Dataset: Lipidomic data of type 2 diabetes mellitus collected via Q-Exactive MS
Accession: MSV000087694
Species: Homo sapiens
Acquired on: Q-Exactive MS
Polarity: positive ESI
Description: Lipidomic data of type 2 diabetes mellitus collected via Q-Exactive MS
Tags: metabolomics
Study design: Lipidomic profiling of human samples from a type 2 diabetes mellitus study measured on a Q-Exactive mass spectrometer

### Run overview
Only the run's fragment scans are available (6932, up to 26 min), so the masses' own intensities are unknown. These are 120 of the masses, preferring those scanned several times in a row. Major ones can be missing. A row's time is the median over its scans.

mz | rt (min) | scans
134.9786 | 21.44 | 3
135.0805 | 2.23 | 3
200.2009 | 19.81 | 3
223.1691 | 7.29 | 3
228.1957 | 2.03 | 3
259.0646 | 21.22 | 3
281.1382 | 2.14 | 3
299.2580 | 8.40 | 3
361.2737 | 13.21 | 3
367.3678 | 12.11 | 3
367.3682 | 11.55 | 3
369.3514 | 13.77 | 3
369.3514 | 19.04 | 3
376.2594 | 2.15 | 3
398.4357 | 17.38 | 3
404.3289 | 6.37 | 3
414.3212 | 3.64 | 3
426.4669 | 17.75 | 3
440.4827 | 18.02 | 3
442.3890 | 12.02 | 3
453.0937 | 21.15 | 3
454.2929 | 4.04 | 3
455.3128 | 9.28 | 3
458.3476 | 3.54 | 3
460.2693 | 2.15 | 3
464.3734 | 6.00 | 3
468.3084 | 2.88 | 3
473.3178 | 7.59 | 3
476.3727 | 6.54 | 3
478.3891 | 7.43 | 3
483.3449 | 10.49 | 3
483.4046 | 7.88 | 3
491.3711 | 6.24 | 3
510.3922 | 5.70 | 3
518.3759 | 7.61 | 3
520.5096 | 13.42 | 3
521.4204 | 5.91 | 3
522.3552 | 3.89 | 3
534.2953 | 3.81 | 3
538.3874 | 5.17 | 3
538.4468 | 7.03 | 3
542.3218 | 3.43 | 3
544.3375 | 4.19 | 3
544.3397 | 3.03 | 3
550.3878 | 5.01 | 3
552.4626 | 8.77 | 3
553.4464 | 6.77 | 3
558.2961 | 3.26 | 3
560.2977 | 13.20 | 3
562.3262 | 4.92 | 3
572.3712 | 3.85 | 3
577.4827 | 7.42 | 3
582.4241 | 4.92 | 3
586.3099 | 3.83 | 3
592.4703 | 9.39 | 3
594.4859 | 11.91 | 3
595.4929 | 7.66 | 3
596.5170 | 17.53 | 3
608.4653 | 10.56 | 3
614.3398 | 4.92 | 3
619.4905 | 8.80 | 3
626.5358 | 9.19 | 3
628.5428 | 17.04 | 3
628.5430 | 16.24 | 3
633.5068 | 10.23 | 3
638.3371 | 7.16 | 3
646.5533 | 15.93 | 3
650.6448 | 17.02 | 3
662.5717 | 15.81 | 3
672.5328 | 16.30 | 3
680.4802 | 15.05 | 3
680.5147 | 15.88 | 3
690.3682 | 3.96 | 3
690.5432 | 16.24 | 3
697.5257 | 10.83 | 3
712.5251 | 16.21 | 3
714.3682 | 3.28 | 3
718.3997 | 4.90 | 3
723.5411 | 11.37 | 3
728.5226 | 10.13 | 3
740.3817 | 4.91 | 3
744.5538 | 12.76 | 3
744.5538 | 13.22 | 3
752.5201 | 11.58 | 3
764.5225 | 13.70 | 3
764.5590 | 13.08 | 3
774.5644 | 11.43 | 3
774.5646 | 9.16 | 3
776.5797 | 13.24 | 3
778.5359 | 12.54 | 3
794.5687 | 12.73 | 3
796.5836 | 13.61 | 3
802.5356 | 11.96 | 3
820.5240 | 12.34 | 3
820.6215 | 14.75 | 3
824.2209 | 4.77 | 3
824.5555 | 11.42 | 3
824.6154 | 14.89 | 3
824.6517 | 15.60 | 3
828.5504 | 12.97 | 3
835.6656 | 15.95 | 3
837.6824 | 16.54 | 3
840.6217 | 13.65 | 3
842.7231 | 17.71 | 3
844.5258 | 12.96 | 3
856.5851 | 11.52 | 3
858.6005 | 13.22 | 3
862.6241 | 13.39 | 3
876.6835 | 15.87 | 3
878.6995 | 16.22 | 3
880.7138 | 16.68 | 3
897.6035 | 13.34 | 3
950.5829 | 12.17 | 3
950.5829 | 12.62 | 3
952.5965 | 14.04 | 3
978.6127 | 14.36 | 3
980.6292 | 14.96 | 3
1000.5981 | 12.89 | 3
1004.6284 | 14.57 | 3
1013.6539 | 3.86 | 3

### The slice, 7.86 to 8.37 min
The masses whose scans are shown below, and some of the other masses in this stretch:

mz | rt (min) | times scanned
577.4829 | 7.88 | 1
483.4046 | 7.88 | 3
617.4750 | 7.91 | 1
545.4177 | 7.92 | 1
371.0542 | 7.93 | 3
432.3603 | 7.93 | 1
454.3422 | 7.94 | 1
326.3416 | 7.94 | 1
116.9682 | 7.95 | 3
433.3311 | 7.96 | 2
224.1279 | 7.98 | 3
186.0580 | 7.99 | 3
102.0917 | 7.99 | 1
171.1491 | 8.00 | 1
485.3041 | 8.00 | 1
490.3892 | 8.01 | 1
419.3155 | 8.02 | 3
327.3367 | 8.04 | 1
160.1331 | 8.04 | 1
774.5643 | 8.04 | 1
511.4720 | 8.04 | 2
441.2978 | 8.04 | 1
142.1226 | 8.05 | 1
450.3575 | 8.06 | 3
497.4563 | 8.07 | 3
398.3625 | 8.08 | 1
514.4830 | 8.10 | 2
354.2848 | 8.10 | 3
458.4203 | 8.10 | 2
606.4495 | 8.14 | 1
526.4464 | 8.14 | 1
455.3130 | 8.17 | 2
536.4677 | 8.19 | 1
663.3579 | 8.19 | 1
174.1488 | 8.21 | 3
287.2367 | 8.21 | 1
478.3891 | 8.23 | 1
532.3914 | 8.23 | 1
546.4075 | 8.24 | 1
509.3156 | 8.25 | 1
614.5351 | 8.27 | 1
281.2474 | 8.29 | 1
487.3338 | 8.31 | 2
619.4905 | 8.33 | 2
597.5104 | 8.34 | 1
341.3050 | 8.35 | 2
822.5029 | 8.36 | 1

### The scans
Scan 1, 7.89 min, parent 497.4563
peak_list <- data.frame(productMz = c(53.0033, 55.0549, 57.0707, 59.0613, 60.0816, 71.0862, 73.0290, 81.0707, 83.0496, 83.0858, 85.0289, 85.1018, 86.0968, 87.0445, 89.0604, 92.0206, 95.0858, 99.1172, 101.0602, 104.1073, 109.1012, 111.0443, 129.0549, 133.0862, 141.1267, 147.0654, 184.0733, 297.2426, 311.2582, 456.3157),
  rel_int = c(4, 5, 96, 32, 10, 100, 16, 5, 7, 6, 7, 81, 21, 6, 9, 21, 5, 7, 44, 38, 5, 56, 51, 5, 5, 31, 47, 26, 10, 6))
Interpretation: Fragments with one fitting formula: 129.0549 C6H9O3+, 111.0443 C6H7O2+, 101.0602 C5H9O2+, 85.1018 C6H13+, 71.0862 C5H11+. Formula: undetermined. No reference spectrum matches.

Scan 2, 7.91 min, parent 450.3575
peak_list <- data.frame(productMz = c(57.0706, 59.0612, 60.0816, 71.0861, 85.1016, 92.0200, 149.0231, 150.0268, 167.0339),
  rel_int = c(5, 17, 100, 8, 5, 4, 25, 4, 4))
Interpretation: Tentative composition C27H48NO4+. This ion alone may not settle the call. (p = 0.80)

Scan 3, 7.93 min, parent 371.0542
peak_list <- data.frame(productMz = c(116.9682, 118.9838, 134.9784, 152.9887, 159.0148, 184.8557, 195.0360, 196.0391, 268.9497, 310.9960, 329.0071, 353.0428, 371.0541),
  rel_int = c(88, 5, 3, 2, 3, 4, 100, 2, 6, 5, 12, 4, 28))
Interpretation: Likely metal adduct ion. (p = 0.78)

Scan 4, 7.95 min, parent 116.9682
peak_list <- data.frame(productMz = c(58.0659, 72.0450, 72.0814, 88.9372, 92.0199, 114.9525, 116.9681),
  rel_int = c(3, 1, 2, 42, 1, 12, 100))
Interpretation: Likely inorganic or metal-containing ion. (p = 0.80)

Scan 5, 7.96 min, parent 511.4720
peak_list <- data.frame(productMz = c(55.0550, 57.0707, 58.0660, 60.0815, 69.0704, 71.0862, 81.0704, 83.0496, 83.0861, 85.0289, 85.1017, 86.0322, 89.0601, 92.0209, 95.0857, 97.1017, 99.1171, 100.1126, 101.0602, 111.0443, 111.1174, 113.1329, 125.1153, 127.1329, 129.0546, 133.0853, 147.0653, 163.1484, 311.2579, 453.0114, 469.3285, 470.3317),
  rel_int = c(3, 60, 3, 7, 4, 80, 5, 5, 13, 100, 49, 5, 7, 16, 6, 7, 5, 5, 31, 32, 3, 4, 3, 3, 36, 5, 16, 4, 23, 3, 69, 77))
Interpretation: Ion formula C32H63O4+; adduct and structure open. (p = 0.99) Likely class: Fatty Acyls.

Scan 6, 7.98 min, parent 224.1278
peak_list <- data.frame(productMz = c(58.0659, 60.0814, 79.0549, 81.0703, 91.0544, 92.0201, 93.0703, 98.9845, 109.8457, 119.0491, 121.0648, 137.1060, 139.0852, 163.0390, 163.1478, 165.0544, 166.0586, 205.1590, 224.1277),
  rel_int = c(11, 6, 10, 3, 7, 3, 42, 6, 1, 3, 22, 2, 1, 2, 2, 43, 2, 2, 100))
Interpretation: Ion formula C12H18NO3+; adduct and structure open. (p = 1.00).
Structure candidates for C12H18NO3 [M]+, most likely first: tyrosine betaine, C[N+](C)(C)C(Cc1ccc(O)cc1)C(=O)O: 10%; C[N+](C)(C)CC(OC(=O)O)c1ccccc1 (in silico): 5%; something else: 85%

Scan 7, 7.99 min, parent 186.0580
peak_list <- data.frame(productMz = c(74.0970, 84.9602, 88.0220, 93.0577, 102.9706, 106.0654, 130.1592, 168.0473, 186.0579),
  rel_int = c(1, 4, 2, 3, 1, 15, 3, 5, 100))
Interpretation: Losses from the precursor: H2O to 168.0473. Tentative composition C8H12NO2S+. (p = 0.62)

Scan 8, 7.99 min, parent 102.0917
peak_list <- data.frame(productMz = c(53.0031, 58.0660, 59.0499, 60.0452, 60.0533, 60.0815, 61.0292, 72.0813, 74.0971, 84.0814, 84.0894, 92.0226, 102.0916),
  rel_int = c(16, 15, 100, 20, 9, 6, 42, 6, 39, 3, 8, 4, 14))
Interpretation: Losses from the precursor: CO to 74.0971, C3H6 to 60.0452. Tentative composition C5H12NO+. May be an in-source fragment. (p = 0.90)

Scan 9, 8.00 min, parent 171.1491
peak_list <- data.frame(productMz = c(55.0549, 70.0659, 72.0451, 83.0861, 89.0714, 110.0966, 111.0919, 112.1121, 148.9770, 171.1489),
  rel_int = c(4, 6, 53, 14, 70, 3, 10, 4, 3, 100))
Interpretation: Ion C9H19N2O+, likely [M+H]+ of C9H18N2O; structure open. (p = 0.92).
Structure candidates for C9H18N2O [M+H]+, most likely first: 3-Cyclohexyl-1,1-dimethylurea, CN(C)C(=O)NC1CCCCC1: 28%; something else: 72%

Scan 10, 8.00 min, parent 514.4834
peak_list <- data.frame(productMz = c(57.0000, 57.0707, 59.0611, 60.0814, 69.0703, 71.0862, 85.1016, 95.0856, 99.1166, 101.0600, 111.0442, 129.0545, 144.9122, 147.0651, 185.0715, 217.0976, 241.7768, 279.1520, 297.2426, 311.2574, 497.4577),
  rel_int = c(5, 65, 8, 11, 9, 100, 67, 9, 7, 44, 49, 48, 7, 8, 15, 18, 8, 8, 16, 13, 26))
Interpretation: Ion C31H64NO4+, likely [M+NH4]+ of C31H60O4; structure open. (p = 0.97). Likely class: Fatty Acyls.
Structure candidates for C31H60O4 [M+NH4]+, most likely first: 1-O-dodecyl 6-O-tridecyl hexanedioate, CCCCCCCCCCCCCOC(=O)CCCCC(=O)OCCCCCCCCCCCC: 11%; CC(C)CCCCCCCCCCOC(=O)CCCCC(=O)OCCCCCCCCCC(C)C (in silico): 4%; something else: 85%

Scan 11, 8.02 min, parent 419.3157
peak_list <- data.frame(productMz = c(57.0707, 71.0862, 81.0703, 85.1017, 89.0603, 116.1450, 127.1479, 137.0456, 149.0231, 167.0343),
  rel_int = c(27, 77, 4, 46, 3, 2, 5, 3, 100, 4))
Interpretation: Ion C26H43O4+, likely [M+H]+ of C26H42O4; structure open. (p = 0.98)

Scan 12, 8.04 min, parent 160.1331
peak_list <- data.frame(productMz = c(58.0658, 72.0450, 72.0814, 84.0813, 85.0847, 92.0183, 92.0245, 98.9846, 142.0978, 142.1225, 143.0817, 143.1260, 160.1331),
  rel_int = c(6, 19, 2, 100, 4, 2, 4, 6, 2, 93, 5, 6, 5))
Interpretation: Ion formula C8H18NO2+; adduct and structure open. (p = 1.00)

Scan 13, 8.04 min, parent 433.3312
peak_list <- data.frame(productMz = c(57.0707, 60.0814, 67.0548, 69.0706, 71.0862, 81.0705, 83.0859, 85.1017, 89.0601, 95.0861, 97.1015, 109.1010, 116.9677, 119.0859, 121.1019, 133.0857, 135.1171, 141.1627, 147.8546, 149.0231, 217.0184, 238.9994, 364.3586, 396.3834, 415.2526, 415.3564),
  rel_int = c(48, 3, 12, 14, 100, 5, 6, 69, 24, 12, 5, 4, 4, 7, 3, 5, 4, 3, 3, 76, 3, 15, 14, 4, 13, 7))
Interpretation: Ion C27H45O4+, likely [M+H]+ of C27H44O4; structure open. (p = 0.87).
Structure candidates for C27H44O4 [M+H]+, most likely first: CC(C)CCCCCCCOC(=O)c1ccccc1C(=O)OCCCCCCC(C)C: 14%; 2-O-decyl 1-O-nonyl benzene-1,2-dicarboxylate, CCCCCCCCCCOC(=O)c1ccccc1C(=O)OCCCCCCCCC: 9%; something else: 77%

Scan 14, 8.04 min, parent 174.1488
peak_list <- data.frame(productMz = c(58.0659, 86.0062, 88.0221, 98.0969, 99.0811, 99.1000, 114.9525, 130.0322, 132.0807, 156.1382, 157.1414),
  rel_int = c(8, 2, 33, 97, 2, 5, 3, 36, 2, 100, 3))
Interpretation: Losses from the precursor: H2O to 156.1382. Ion formula C9H20NO2+; adduct and structure open. (p = 1.00)

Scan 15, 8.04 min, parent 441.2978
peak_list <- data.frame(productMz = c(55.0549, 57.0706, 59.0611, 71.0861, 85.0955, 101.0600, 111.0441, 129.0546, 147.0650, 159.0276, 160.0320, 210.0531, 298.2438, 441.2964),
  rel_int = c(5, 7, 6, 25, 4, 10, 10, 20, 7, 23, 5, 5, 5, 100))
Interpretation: Tentative composition C26H42NaO4+. This scan alone may not settle the call. (p = 0.68).
Structure candidates for C26H42O4 [M+Na]+, most likely first: Diisononyl phthalate, CC(C)CCCCCCOC(=O)c1ccccc1C(=O)OCCCCCCC(C)C: 8%; bis(2-ethylheptyl) benzene-1,2-dicarboxylate, CCCCCC(CC)COC(=O)c1ccccc1C(=O)OCC(CC)CCCCC: 3%; something else: 89%

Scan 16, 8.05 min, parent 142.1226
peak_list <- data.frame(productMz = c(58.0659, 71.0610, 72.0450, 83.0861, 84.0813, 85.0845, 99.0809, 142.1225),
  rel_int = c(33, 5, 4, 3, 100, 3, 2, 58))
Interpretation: Ion C8H16NO+, likely [M+H]+ of C8H15NO; structure open. (p = 0.72)

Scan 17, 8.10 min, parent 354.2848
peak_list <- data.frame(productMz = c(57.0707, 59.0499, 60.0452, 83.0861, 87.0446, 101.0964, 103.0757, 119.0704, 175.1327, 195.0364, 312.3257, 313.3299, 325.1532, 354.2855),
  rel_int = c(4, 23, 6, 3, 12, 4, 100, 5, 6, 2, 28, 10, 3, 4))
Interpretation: Ion C17H40NO6+, likely [M+NH4]+ of C17H36O6; structure open. (p = 0.92). Likely class: Organooxygen compounds.
Structure candidates for C17H36O6 [M+NH4]+, most likely first: CCCCOCCOCCOCOCCOCCOCCCC: 41%; something else: 59%

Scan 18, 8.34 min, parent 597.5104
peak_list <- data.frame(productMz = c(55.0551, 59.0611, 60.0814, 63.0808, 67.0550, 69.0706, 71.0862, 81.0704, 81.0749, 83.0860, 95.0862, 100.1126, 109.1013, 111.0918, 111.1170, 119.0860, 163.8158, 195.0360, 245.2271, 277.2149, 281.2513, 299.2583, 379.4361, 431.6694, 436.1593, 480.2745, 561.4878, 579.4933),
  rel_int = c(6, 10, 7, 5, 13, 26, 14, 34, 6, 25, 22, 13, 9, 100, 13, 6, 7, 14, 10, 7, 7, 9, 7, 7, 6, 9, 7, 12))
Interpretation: Tentative composition C36H69O6+. This ion alone may not settle the call.

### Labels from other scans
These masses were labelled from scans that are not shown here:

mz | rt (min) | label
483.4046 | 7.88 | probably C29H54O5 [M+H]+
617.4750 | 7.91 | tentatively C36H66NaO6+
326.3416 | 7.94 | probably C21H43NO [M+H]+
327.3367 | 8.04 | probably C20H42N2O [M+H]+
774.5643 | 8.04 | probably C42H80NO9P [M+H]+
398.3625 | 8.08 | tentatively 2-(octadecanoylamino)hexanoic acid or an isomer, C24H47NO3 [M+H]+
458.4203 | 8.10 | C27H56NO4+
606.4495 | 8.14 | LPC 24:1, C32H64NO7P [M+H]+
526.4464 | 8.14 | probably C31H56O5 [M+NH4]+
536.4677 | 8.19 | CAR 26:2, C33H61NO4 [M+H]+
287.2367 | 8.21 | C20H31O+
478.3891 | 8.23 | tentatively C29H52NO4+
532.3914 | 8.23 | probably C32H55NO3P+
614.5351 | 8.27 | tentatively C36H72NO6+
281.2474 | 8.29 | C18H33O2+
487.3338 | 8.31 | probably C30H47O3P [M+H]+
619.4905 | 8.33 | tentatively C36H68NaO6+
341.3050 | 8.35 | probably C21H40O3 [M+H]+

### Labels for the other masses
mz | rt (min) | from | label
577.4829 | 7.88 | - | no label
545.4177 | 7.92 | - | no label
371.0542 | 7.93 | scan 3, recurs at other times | probably a metal adduct ion (perhaps background, or a peak's tail)
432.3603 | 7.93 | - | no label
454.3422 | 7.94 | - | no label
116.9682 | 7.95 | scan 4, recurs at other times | probably an inorganic or metal-containing ion (perhaps background, or a peak's tail)
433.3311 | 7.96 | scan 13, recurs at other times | probably C27H44O4 [M+H]+ (perhaps background, or a peak's tail)
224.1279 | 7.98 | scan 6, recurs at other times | C12H18NO3+ (perhaps background, or a peak's tail)
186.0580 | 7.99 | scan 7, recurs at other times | tentatively C8H12NO2S+ (perhaps background, or a peak's tail)
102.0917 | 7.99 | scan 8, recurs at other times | tentatively C5H12NO+ (perhaps background, or a peak's tail)
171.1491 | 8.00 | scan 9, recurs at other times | probably C9H18N2O [M+H]+ (perhaps background, or a peak's tail)
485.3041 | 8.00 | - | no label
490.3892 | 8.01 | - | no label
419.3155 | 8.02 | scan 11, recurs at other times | probably C26H42O4 [M+H]+ (perhaps background, or a peak's tail)
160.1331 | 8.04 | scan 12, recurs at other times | C8H18NO2+ (perhaps background, or a peak's tail)
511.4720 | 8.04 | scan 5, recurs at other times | C32H63O4+ (perhaps background, or a peak's tail)
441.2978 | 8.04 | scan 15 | tentatively C26H42NaO4+
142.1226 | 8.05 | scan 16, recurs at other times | probably C8H15NO [M+H]+ (perhaps background, or a peak's tail)
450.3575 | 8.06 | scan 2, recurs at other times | tentatively C27H48NO4+ (perhaps background, or a peak's tail)
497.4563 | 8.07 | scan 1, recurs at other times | no label (perhaps background, or a peak's tail)
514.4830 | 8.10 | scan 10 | probably C31H60O4 [M+NH4]+
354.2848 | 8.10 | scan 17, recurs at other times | probably C17H36O6 [M+NH4]+ (perhaps background, or a peak's tail)
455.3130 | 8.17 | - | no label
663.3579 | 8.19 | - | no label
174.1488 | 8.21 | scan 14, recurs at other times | C9H20NO2+ (perhaps background, or a peak's tail)
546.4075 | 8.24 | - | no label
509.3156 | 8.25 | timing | probably [M+Na]+ of the molecule that gives 487.3338 (C30H47O3P)
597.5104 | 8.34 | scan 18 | tentatively C36H69O6+
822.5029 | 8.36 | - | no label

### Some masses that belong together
- At 8.31 min, 2 masses probably come from one molecule, C30H47O3P: 487.3338 [M+H]+ and 509.3156 [M+Na]+.